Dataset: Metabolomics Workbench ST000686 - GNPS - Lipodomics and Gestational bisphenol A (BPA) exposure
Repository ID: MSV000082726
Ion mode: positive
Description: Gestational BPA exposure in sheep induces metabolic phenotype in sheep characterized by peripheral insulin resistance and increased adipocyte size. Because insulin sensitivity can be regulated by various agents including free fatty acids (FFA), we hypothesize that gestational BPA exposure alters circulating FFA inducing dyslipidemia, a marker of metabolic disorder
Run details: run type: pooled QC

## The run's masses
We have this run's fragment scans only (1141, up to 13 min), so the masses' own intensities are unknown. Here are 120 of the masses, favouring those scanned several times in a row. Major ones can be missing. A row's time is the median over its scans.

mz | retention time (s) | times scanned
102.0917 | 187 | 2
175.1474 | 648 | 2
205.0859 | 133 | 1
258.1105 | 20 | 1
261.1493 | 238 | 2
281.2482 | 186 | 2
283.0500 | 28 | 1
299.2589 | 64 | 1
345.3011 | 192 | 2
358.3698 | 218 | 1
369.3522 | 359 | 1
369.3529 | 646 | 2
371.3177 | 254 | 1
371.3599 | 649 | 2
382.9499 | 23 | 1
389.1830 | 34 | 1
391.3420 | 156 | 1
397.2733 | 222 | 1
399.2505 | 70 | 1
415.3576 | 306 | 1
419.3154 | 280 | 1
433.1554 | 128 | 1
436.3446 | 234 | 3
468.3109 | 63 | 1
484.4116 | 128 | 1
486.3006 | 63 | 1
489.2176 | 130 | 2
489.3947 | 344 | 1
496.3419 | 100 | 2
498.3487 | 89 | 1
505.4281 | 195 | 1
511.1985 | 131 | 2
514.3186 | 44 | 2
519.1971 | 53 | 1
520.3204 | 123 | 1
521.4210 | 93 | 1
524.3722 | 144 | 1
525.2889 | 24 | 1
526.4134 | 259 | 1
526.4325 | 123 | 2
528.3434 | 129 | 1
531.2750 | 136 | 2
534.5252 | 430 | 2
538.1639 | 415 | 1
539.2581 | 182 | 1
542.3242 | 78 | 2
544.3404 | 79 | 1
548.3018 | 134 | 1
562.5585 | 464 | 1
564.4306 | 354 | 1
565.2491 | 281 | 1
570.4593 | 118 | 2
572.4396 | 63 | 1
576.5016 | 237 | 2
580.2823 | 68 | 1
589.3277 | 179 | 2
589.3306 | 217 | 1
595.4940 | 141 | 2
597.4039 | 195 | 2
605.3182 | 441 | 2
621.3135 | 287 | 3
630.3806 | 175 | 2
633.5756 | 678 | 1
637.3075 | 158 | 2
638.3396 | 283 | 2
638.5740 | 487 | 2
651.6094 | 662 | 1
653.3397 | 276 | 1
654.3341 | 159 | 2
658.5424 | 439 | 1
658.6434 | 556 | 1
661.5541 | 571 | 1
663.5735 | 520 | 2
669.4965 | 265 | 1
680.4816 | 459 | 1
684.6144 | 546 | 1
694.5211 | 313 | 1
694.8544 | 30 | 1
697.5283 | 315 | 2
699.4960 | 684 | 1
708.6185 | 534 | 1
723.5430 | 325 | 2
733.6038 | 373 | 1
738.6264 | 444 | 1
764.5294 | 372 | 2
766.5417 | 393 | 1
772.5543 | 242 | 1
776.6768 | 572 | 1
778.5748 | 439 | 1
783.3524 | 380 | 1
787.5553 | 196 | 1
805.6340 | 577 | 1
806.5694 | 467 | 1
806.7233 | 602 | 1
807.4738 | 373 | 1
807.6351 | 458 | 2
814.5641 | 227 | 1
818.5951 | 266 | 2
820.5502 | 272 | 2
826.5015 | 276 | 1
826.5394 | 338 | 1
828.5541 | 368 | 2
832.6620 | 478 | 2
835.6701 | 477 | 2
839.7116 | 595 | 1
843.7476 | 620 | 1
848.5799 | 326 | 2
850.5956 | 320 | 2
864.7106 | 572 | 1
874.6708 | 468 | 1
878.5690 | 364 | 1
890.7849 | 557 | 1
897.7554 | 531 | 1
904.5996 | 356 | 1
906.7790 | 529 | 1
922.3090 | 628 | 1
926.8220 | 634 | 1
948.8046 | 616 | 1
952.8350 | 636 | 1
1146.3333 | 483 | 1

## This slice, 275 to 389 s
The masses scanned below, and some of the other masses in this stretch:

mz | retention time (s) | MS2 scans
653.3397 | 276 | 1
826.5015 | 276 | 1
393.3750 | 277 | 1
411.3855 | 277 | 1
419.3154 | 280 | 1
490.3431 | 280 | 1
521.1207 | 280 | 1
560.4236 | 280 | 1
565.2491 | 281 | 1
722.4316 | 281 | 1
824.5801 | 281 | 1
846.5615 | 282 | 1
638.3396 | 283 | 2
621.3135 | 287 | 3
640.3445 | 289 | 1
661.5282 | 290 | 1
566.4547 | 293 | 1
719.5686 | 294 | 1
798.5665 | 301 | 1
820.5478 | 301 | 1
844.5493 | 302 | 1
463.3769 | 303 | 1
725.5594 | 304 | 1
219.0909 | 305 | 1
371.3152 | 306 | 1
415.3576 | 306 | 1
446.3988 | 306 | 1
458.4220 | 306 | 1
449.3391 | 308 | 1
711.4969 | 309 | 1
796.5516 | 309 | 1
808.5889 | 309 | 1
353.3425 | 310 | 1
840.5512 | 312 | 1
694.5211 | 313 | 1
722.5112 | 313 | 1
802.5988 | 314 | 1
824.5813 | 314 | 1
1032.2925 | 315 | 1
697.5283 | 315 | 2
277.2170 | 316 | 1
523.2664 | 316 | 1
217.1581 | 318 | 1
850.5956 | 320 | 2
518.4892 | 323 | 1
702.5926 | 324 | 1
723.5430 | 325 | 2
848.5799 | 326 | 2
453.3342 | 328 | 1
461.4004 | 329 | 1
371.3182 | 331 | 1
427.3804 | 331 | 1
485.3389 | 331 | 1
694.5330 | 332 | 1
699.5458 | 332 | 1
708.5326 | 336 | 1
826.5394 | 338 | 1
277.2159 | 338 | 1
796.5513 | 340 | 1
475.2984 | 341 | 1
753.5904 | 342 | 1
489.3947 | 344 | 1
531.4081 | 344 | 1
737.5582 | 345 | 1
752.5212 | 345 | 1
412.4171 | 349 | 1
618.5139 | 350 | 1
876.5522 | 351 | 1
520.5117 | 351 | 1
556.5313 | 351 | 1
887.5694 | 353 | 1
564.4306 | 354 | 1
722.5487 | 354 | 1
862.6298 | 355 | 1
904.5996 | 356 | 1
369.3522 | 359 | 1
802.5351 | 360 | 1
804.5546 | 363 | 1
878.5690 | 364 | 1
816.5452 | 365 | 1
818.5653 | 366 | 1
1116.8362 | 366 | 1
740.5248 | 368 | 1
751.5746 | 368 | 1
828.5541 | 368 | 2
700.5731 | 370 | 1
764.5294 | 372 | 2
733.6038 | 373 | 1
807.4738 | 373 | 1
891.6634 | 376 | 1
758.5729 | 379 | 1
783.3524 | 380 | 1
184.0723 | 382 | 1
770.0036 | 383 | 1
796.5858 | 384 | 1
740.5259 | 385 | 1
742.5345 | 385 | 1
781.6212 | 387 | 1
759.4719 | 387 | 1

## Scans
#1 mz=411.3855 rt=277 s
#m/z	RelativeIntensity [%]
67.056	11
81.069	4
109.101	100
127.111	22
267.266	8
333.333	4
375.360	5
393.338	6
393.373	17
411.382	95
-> Composition C26H51O3+; not identified further. Class: Fatty Acyls.
Assigned peaks:
  109.101 C8H13+
  127.111 C8H15O+
  375.360 C26H47O+ (2 H2O lost)
  393.373 C26H49O2+ (H2O lost)
  411.382 C26H51O3+ (precursor)

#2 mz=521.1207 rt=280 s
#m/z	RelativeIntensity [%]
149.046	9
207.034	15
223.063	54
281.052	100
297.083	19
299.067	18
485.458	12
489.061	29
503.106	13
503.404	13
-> Likely siloxane background ion.

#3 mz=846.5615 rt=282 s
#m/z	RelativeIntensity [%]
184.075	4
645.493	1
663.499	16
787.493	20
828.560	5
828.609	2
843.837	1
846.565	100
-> Lipid PC 38:5;O (C46H82NO9P, [M+Na]+); chains and positions are not fixed.
Assigned peaks:
  787.493 C43H73NaO9P+ (C3H9N lost)
  846.565 C46H82NNaO9P+ (precursor)

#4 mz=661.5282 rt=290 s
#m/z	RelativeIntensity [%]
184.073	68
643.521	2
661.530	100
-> C36H74N2O6P+; most likely C36H73N2O6P as [M+H]+. No structure assigned. Class: Sphingolipids.
Assigned peaks:
  184.073 C5H15NO4P+
  661.530 C36H74N2O6P+ (precursor)

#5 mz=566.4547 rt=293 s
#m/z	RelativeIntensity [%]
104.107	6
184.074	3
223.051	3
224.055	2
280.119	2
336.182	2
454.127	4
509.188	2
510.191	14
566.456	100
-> Tentative composition C30H65NO6P+.

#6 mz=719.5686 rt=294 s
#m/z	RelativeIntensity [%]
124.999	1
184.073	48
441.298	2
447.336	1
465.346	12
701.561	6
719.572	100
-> C39H80N2O7P+; most likely C39H79N2O7P as [M+H]+. No structure assigned.
Assigned peaks:
  184.073 C5H15NO4P+
  465.346 C23H50N2O5P+
  701.561 C39H78N2O6P+ (H2O lost)
  719.572 C39H80N2O7P+ (precursor)

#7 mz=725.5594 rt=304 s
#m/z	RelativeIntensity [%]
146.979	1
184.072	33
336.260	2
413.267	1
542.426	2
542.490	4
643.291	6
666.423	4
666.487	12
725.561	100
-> Lipid SM 36:4;O2 (C41H77N2O6P, [M+H]+); chains and positions are not fixed.
Assigned peaks:
  184.072 C5H15NO4P+
  666.487 C38H69NO6P+ (C3H9N lost)
  725.561 C41H78N2O6P+ (precursor)

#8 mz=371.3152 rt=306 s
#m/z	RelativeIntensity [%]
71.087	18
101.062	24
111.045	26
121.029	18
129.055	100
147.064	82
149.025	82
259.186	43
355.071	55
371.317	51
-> Composition C22H43O4+; not identified further. This scan alone may not settle the call.

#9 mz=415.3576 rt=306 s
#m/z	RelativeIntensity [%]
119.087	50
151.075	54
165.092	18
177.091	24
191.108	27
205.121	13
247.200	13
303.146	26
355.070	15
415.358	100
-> Composition C28H47O2+; not identified further. This scan alone may not settle the call.
Structure candidates for C28H46O2 [M+H]+, most likely first:
  CC(C)=CCCC(C)CCCC(C)CCCC1(C)CCc2cc(O)c(C)c(C)c2O1, p=0.14
  CC(C)=CCCC(C)CCCC(C)CCCC1(C)CCc2c(C)c(O)cc(C)c2O1, p=0.06
  other, p=0.80
Assigned peaks:
  151.075 C9H11O2+
  165.092 C10H13O2+
  177.091 C11H13O2+
  191.108 C12H15O2+
  205.121 C13H17O2+
  415.358 C28H47O2+ (precursor)

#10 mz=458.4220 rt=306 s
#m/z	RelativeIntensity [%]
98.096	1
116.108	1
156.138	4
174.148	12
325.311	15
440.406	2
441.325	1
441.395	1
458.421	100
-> Composition C27H56NO4+; not identified further. Class: Fatty Acyls.
Assigned peaks:
  98.096 C6H12N+
  156.138 C9H18NO+
  174.148 C9H20NO2+
  325.311 C21H41O2+
  441.395 C27H53O4+ (NH3 lost)
  458.421 C27H56NO4+ (precursor)

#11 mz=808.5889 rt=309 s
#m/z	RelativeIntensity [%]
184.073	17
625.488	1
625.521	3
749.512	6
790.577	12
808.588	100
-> Likely the lipid PC 38:5 (C46H82NO8P, [M+H]+).
Assigned peaks:
  184.073 C5H15NO4P+
  749.512 C43H74O8P+ (C3H9N lost)
  790.577 C46H81NO7P+ (H2O lost)
  808.588 C46H83NO8P+ (precursor)

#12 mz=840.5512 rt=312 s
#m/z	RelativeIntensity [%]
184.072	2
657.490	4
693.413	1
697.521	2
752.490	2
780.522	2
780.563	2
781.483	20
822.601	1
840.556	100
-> C47H80NNaO8P+; most likely C47H80NO8P as [M+Na]+. No structure assigned. Class: Glycerophospholipids.
Assigned peaks:
  781.483 C44H71NaO8P+ (C3H9N lost)
  840.556 C47H80NNaO8P+ (precursor)

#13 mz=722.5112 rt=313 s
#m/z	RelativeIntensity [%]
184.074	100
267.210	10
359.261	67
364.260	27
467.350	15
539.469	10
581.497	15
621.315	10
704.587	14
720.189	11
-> Composition C41H73NO7P+; not identified further. Class: Glycerophospholipids.
Assigned peaks:
  184.074 C5H15NO4P+
  364.260 C18H39NO4P+
  581.497 C39H65O3+

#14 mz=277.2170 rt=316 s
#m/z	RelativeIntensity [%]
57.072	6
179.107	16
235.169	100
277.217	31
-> C18H29O2+; most likely C18H28O2 as [M+H]+. No structure assigned.
Assigned peaks:
  179.107 C11H15O2+ (C7H14 lost)
  235.169 C15H23O2+ (C3H6 lost)
  277.217 C18H29O2+ (precursor)

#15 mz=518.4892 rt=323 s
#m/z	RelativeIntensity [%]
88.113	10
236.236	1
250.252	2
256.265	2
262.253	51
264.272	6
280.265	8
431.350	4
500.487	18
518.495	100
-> C34H64NO2+; most likely C34H65NO3 as [M+H-H2O]+. No structure assigned.
Assigned peaks:
  250.252 C17H32N+
  262.253 C18H32N+
  280.265 C18H34NO+
  500.487 C34H62NO+ (H2O lost)
  518.495 C34H64NO2+ (precursor)

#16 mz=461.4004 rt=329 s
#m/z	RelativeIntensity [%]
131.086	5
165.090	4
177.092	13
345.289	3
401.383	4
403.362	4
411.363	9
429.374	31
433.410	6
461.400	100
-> C30H53O3+; most likely C30H52O3 as [M+H]+. No structure assigned.
Structure candidates for C30H52O3 [M+H]+, most likely first:
  COC12OC(C)(CCCC(C)CCCC(C)CCCC(C)C)CCC1=C(C)C(=O)C(C)=C2C, p=0.23
  COCc1c(C)c(C)c(O)c2c1OC(C)(CCCC(C)CCCC(C)CCCC(C)C)CC2, p=0.11
  COCc1c(C)c2c(c(C)c1O)CCC(C)(CCCC(C)CCCC(C)CCCC(C)C)O2, p=0.06
  COC1Cc2c(C)c(O)c(C)c(C)c2OC1(C)CCCC(C)CCCC(C)CCCC(C)C, p=0.06
  COC(C)(CCCC(C)CCCC(C)CCCC(C)C)CCC1=C(C)C(=O)C(C)=C(C)C1=O, p=0.06
  other, p=0.48
Assigned peaks:
  131.086 C10H11+
  177.092 C11H13O2+
  411.363 C29H47O+
  429.374 C29H49O2+ (CH4O lost)
  461.400 C30H53O3+ (precursor)

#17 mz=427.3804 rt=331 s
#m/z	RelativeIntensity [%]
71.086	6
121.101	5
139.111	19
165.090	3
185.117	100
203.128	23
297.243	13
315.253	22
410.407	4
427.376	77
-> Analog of Di(2-ethylhexyl) adipate (CCCCC(CC)COC(=O)CCCCC(=O)OCC(CC)CCCC); mass difference +56.0626, +C4H8. (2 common, 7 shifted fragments) Likely C26H50O4, observed as [M+H]+. The link is tentative.
Assigned peaks:
  71.086 C5H11+
  185.117 C10H17O3+
  203.128 C10H19O4+
  297.243 C18H33O3+
  315.253 C18H35O4+
  427.376 C26H51O4+ (precursor)

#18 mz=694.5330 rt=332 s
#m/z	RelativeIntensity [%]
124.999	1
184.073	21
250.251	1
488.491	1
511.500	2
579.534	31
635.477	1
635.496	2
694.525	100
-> Likely inorganic or metal-containing ion.

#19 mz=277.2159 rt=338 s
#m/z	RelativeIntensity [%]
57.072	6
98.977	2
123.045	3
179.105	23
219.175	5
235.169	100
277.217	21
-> C18H29O2+; most likely C18H28O2 as [M+H]+. No structure assigned.
Assigned peaks:
  179.105 C11H15O2+ (C7H14 lost)
  219.175 C15H23O+ (C3H6O lost)
  235.169 C15H23O2+ (C3H6 lost)
  277.217 C18H29O2+ (precursor)

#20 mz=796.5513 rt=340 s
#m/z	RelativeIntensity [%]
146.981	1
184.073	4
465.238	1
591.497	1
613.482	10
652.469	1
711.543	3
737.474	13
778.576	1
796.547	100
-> Lipid PC 34:2;O (C42H80NO9P, [M+Na]+); chains and positions are not fixed.
Assigned peaks:
  146.981 C2H5NaO4P+
  465.238 C23H39NaO6P+
  737.474 C39H71NaO9P+ (C3H9N lost)
  796.547 C42H80NNaO9P+ (precursor)

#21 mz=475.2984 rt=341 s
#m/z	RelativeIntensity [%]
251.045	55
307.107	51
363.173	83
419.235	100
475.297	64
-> C28H44O4P+; most likely C28H43O4P as [M+H]+. No structure assigned. Class: Organic phosphoric acids and derivatives.
Structure candidates for C28H43O4P [M+H]+, most likely first:
  bis(2,4-ditert-butylphenyl) hydrogen phosphate, CC(C)(C)c1ccc(OP(=O)(O)Oc2ccc(C(C)(C)C)cc2C(C)(C)C)c(C(C)(C)C)c1, p=0.41
  other, p=0.59
Assigned peaks:
  251.045 C12H12O4P+
  307.107 C16H20O4P+
  363.173 C20H28O4P+
  419.235 C24H36O4P+ (C4H8 lost)
  475.297 C28H44O4P+ (precursor)

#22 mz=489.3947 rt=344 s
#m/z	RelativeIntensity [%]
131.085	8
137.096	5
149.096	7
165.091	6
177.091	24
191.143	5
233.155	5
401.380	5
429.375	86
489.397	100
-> Composition C31H53O4+; not identified further.
Assigned peaks:
  131.085 C10H11+
  137.096 C9H13O+
  149.096 C10H13O+
  165.091 C10H13O2+
  177.091 C11H13O2+
  191.143 C13H19O+
  233.155 C15H21O2+
  401.380 C28H49O+ (C3H4O3 lost)
  429.375 C29H49O2+ (C2H4O2 lost)
  489.397 C31H53O4+ (precursor)

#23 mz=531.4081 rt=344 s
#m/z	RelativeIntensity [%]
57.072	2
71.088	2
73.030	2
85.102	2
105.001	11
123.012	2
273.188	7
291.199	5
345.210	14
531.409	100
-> C30H59O5S+; most likely C30H58O5S as [M+H]+. No structure assigned. Class: Carboxylic acids and derivatives.
Structure candidates for C30H58O5S [M+H]+, most likely first:
  CCCCCCCCCCCCOC(=O)CCSCCC(=O)OCCCCCCCCCCCCO (in silico), p=0.14
  Didodecyl 3,3'-sulphinylbispropionate, CCCCCCCCCCCCOC(=O)CC[S+]([O-])CCC(=O)OCCCCCCCCCCCC, p=0.13
  CCCCCCCCCCCCOC(=O)CCSCCC(=O)OCCCCCCC(O)CCCCC, p=0.08
  other, p=0.65
Assigned peaks:
  85.102 C6H13+
  105.001 C3H5O2S+
  123.012 C3H7O3S+
  273.188 C15H29O2S+
  291.199 C15H31O3S+
  345.210 C18H33O4S+
  531.409 C30H59O5S+ (precursor)

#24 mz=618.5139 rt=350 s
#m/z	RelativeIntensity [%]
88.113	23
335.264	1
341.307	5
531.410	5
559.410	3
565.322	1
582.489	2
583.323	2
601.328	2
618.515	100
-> Tentative formulas, best first: C35H72NO5S+ 0.10. Fragments with one fitting formula: 88.113 C5H14N+.

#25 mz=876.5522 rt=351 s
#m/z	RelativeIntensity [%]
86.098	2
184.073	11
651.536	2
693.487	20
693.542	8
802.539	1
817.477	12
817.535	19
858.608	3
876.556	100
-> C50H80NNaO8P+; most likely C50H80NO8P as [M+Na]+. No structure assigned. Class: Glycerophospholipids.
Assigned peaks:
  86.098 C5H12N+
  817.477 C47H71NaO8P+ (C3H9N lost)
  876.556 C50H80NNaO8P+ (precursor)

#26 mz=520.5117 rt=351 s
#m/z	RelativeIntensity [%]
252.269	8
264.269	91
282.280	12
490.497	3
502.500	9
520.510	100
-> Composition C34H66NO2+; not identified further. Class: Sphingolipids.
Assigned peaks:
  252.269 C17H34N+
  264.269 C18H34N+
  282.280 C18H36NO+
  502.500 C34H64NO+ (H2O lost)
  520.510 C34H66NO2+ (precursor)

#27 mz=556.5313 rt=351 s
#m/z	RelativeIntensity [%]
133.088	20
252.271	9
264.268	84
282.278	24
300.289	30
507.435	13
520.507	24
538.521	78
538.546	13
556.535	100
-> Likely the lipid Cer 34:0;O3 (C34H69NO4, [M+H]+).
Assigned peaks:
  264.268 C18H34N+
  282.278 C18H36NO+
  300.289 C18H38NO2+
  520.507 C34H66NO2+ (2 H2O lost)
  538.521 C34H68NO3+ (H2O lost)
  556.535 C34H70NO4+ (precursor)

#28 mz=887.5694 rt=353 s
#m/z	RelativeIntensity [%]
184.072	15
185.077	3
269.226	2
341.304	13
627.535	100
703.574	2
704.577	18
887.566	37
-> A weak lead: PI 38:4, C47H83O13P, [M+H]+.
Assigned peaks:
  341.304 C21H41O3+
  627.535 C41H71O4+
  887.566 C47H84O13P+ (precursor)

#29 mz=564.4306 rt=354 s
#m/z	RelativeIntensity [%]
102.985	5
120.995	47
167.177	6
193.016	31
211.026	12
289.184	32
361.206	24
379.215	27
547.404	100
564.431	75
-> [M+NH4]+ of C30H58O6S; a weak lead is Propanoic acid, 3,3'-sulfonylbis-, didodecyl ester, CCCCCCCCCCCCOC(=O)CCS(=O)(=O)CCC(=O)OCCCCCCCCCCCC or something close to it.
Assigned peaks:
  102.985 C3H3O2S+
  120.995 C3H5O3S+
  193.016 C6H9O5S+
  211.026 C6H11O6S+
  289.184 C15H29O3S+
  379.215 C18H35O6S+
  547.404 C30H59O6S+ (NH3 lost)
  564.431 C30H62NO6S+ (precursor)

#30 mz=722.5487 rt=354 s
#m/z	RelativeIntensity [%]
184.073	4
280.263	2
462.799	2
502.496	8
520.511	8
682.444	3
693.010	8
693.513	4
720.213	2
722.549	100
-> Likely the lipid PC O-34:4 (C42H78NO7P, [M+H-H2O]+). This scan alone may not settle the call.
Assigned peaks:
  184.073 C5H15NO4P+
  280.263 C18H34NO+
  502.496 C34H64NO+
  520.511 C34H66NO2+
  722.549 C42H77NO6P+ (precursor)

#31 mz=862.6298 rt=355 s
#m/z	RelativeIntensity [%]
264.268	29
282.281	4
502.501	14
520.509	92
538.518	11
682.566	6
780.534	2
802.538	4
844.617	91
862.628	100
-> [M+H]+ of Hex2Cer 18:1;O2/16:0, C46H87NO13; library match, given at the level the spectrum supports. Double-bond positions are not determined. Class: dihexosylceramide.
Assigned peaks:
  264.268 C18H34N+
  282.281 C18H36NO+
  502.501 C34H64NO+
  520.509 C34H66NO2+
  538.518 C34H68NO3+
  682.566 C40H76NO7+
  844.617 C46H86NO12+ (H2O lost)
  862.628 C46H88NO13+ (precursor)

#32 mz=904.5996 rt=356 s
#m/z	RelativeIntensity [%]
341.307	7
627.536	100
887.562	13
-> Comes out with scan 28, and together they fit one molecule, C47H83O13P, as [M+H]+ there and [M+NH4]+ here. The ion is then C47H87NO13P+.
Assigned peaks:
  341.307 C21H41O3+
  627.536 C41H71O4+
  887.562 C47H84O13P+ (NH3 lost)

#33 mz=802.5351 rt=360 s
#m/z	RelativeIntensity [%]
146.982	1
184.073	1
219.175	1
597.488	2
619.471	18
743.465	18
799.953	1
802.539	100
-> Likely the lipid PC 36:5 (C44H78NO8P, [M+Na]+).
Assigned peaks:
  146.982 C2H5NaO4P+
  743.465 C41H69NaO8P+ (C3H9N lost)
  802.539 C44H78NNaO8P+ (precursor)

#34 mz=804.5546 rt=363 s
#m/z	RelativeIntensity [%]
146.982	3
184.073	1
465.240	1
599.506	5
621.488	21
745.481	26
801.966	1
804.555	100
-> C44H80NNaO8P+; most likely C44H80NO8P as [M+Na]+. No structure assigned. Class: Glycerophospholipids.
Assigned peaks:
  146.982 C2H5NaO4P+
  745.481 C41H71NaO8P+ (C3H9N lost)
  804.555 C44H80NNaO8P+ (precursor)

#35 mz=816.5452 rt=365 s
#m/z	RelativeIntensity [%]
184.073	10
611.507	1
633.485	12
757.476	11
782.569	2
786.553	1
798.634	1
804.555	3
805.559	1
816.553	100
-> C45H80NNaO8P+; most likely C45H80NO8P as [M+Na]+. No structure assigned. Class: Glycerophospholipids.
Assigned peaks:
  757.476 C42H71NaO8P+ (C3H9N lost)
  816.553 C45H80NNaO8P+ (precursor)

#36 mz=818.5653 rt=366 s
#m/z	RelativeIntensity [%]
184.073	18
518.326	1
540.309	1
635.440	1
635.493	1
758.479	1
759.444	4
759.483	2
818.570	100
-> Tentative composition C45H82NNaO8P+. Class: Glycerophospholipids.

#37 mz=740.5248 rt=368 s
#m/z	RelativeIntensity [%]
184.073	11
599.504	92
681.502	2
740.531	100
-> Level 4: C41H75NO8P+.
Assigned peaks:
  184.073 C5H15NO4P+
  599.504 C39H67O4+
  740.531 C41H75NO8P+ (precursor)

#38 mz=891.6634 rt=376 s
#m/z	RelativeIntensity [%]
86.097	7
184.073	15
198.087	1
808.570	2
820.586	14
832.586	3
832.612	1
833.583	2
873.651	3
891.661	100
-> Neutral losses: H2O to 873.651, C3H9N to 832.586. Fragments with one fitting formula: 86.097 C5H12N+.

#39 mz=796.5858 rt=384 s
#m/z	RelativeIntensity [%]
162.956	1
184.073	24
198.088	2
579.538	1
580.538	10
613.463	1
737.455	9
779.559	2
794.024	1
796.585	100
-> Tentative composition C45H83NO8P+.
Assigned peaks:
  184.073 C5H15NO4P+
  198.088 C6H17NO4P+
  779.559 C45H80O8P+ (NH3 lost)
  796.585 C45H83NO8P+ (precursor)

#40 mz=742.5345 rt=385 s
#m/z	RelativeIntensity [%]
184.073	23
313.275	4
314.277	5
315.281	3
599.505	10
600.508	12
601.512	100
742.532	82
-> Tentative composition C39H78NNaO8P+. This ion alone may not settle the call.
Assigned peaks:
  313.275 C19H37O3+
  742.532 C39H78NNaO8P+ (precursor)

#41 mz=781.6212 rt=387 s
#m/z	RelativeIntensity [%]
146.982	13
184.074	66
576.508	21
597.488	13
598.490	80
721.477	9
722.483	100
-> Composition C45H86N2O6P+; not identified further.

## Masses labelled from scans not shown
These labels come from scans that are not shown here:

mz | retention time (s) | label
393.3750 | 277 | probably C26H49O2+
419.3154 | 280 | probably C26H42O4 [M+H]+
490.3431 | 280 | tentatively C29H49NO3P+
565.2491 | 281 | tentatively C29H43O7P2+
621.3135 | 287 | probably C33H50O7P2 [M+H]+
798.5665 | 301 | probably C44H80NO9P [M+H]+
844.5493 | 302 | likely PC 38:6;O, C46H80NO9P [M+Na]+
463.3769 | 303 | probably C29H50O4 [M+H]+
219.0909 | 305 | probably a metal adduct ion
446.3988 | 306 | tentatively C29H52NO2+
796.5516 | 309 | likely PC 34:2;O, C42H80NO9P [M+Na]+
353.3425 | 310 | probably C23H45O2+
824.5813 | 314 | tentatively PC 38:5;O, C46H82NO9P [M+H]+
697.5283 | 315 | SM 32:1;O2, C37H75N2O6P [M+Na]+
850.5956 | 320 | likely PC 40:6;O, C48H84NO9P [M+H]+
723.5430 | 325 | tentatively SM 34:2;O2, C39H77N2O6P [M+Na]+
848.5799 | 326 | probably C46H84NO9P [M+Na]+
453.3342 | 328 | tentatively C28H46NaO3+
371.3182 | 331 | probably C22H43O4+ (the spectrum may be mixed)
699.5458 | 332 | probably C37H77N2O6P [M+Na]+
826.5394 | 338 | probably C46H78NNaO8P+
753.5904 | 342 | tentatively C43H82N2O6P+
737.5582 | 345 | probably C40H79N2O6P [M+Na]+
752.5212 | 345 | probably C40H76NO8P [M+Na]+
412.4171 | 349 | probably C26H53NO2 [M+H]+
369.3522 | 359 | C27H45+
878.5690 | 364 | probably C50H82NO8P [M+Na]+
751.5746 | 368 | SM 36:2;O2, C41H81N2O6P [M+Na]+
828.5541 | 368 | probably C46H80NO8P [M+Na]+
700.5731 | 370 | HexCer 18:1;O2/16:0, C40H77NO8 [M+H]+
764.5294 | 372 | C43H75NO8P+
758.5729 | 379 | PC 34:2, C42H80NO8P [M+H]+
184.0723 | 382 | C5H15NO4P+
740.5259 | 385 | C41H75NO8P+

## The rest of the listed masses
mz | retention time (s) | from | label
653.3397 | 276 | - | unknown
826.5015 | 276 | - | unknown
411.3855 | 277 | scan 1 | C26H51O3+
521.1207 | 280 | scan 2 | probably a siloxane background ion
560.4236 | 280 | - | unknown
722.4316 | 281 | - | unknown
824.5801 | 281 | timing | probably [M+H]+ of the molecule that gives 846.5615 (PC 38:5;O)
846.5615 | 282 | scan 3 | PC 38:5;O, C46H82NO9P [M+Na]+
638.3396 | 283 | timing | probably [M+NH4]+ of the molecule that gives 621.3135 (C33H50O7P2)
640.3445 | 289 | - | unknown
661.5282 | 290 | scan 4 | probably C36H73N2O6P [M+H]+
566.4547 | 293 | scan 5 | tentatively C30H65NO6P+
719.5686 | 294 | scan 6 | probably C39H79N2O7P [M+H]+
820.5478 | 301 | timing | probably [M+Na]+ of the molecule that gives 798.5665 (C44H80NO9P)
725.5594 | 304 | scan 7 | SM 36:4;O2, C41H77N2O6P [M+H]+
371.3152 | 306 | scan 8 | probably C22H43O4+
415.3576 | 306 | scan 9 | probably C28H47O2+
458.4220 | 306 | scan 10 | C27H56NO4+
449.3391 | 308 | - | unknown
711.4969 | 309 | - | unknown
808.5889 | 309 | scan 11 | likely PC 38:5, C46H82NO8P [M+H]+
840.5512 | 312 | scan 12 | probably C47H80NO8P [M+Na]+
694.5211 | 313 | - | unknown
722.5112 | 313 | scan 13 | C41H73NO7P+
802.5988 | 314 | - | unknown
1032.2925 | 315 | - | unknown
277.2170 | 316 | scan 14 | probably C18H28O2 [M+H]+
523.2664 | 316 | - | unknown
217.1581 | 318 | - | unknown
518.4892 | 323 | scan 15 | probably C34H65NO3 [M+H-H2O]+
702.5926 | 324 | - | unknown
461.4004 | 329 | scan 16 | probably C30H52O3 [M+H]+
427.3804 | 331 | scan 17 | probably C26H50O4 [M+H]+
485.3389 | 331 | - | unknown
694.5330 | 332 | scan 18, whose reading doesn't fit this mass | unknown
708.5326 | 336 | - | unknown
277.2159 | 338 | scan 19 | probably C18H28O2 [M+H]+
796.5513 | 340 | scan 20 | PC 34:2;O, C42H80NO9P [M+Na]+
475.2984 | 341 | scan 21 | probably C28H43O4P [M+H]+
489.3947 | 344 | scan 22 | C31H53O4+
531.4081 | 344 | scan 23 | probably C30H58O5S [M+H]+
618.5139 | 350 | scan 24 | unknown
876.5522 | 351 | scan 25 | probably C50H80NO8P [M+Na]+
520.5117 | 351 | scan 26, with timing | probably [M+H-2H2O]+ of the molecule that gives 556.5313 (likely Cer 34:0;O3)
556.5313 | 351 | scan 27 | likely Cer 34:0;O3, C34H69NO4 [M+H]+
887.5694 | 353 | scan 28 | tentatively PI 38:4, C47H83O13P [M+H]+
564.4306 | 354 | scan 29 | tentatively Propanoic acid, 3,3'-sulfonylbis-, didodecyl ester or an isomer, C30H58O6S [M+NH4]+, usually a lab contaminant
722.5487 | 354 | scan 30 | likely PC O-34:4, C42H78NO7P [M+H-H2O]+
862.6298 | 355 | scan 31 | putatively Hex2Cer 18:1;O2/16:0, C46H87NO13 [M+H]+
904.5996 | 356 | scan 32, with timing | probably [M+NH4]+ of the molecule that gives 887.5694 (tentatively PI 38:4)
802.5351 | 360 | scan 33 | likely PC 36:5, C44H78NO8P [M+Na]+
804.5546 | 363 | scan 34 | probably C44H80NO8P [M+Na]+
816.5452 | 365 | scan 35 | probably C45H80NO8P [M+Na]+
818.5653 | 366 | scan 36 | tentatively C45H82NNaO8P+
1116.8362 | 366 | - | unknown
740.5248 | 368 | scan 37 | C41H75NO8P+
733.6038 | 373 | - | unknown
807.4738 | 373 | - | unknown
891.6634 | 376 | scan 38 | unknown
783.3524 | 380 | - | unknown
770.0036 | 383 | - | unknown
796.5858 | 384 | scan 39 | tentatively C45H83NO8P+
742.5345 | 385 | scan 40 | tentatively C39H78NNaO8P+
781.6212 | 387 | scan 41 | probably C45H86N2O6P+
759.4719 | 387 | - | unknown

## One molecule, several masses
- At 282 s, 2 masses probably come from one molecule, PC 38:5;O (C46H82NO9P): 846.5615 [M+Na]+ and 824.5801 [M+H]+.
- At 287 s, 2 masses probably come from one molecule, C33H50O7P2: 621.3135 [M+H]+ and 638.3396 [M+NH4]+.
- At 301 s, 2 masses probably come from one molecule, C44H80NO9P: 798.5665 [M+H]+ and 820.5478 [M+Na]+.
- At 351 s, 2 masses probably come from one molecule, likely Cer 34:0;O3 (C34H69NO4): 556.5313 [M+H]+ and 520.5117 [M+H-2H2O]+.
- At 353 s, 2 masses probably come from one molecule, tentatively PI 38:4 (C47H83O13P): 887.5694 [M+H]+ and 904.5996 [M+NH4]+.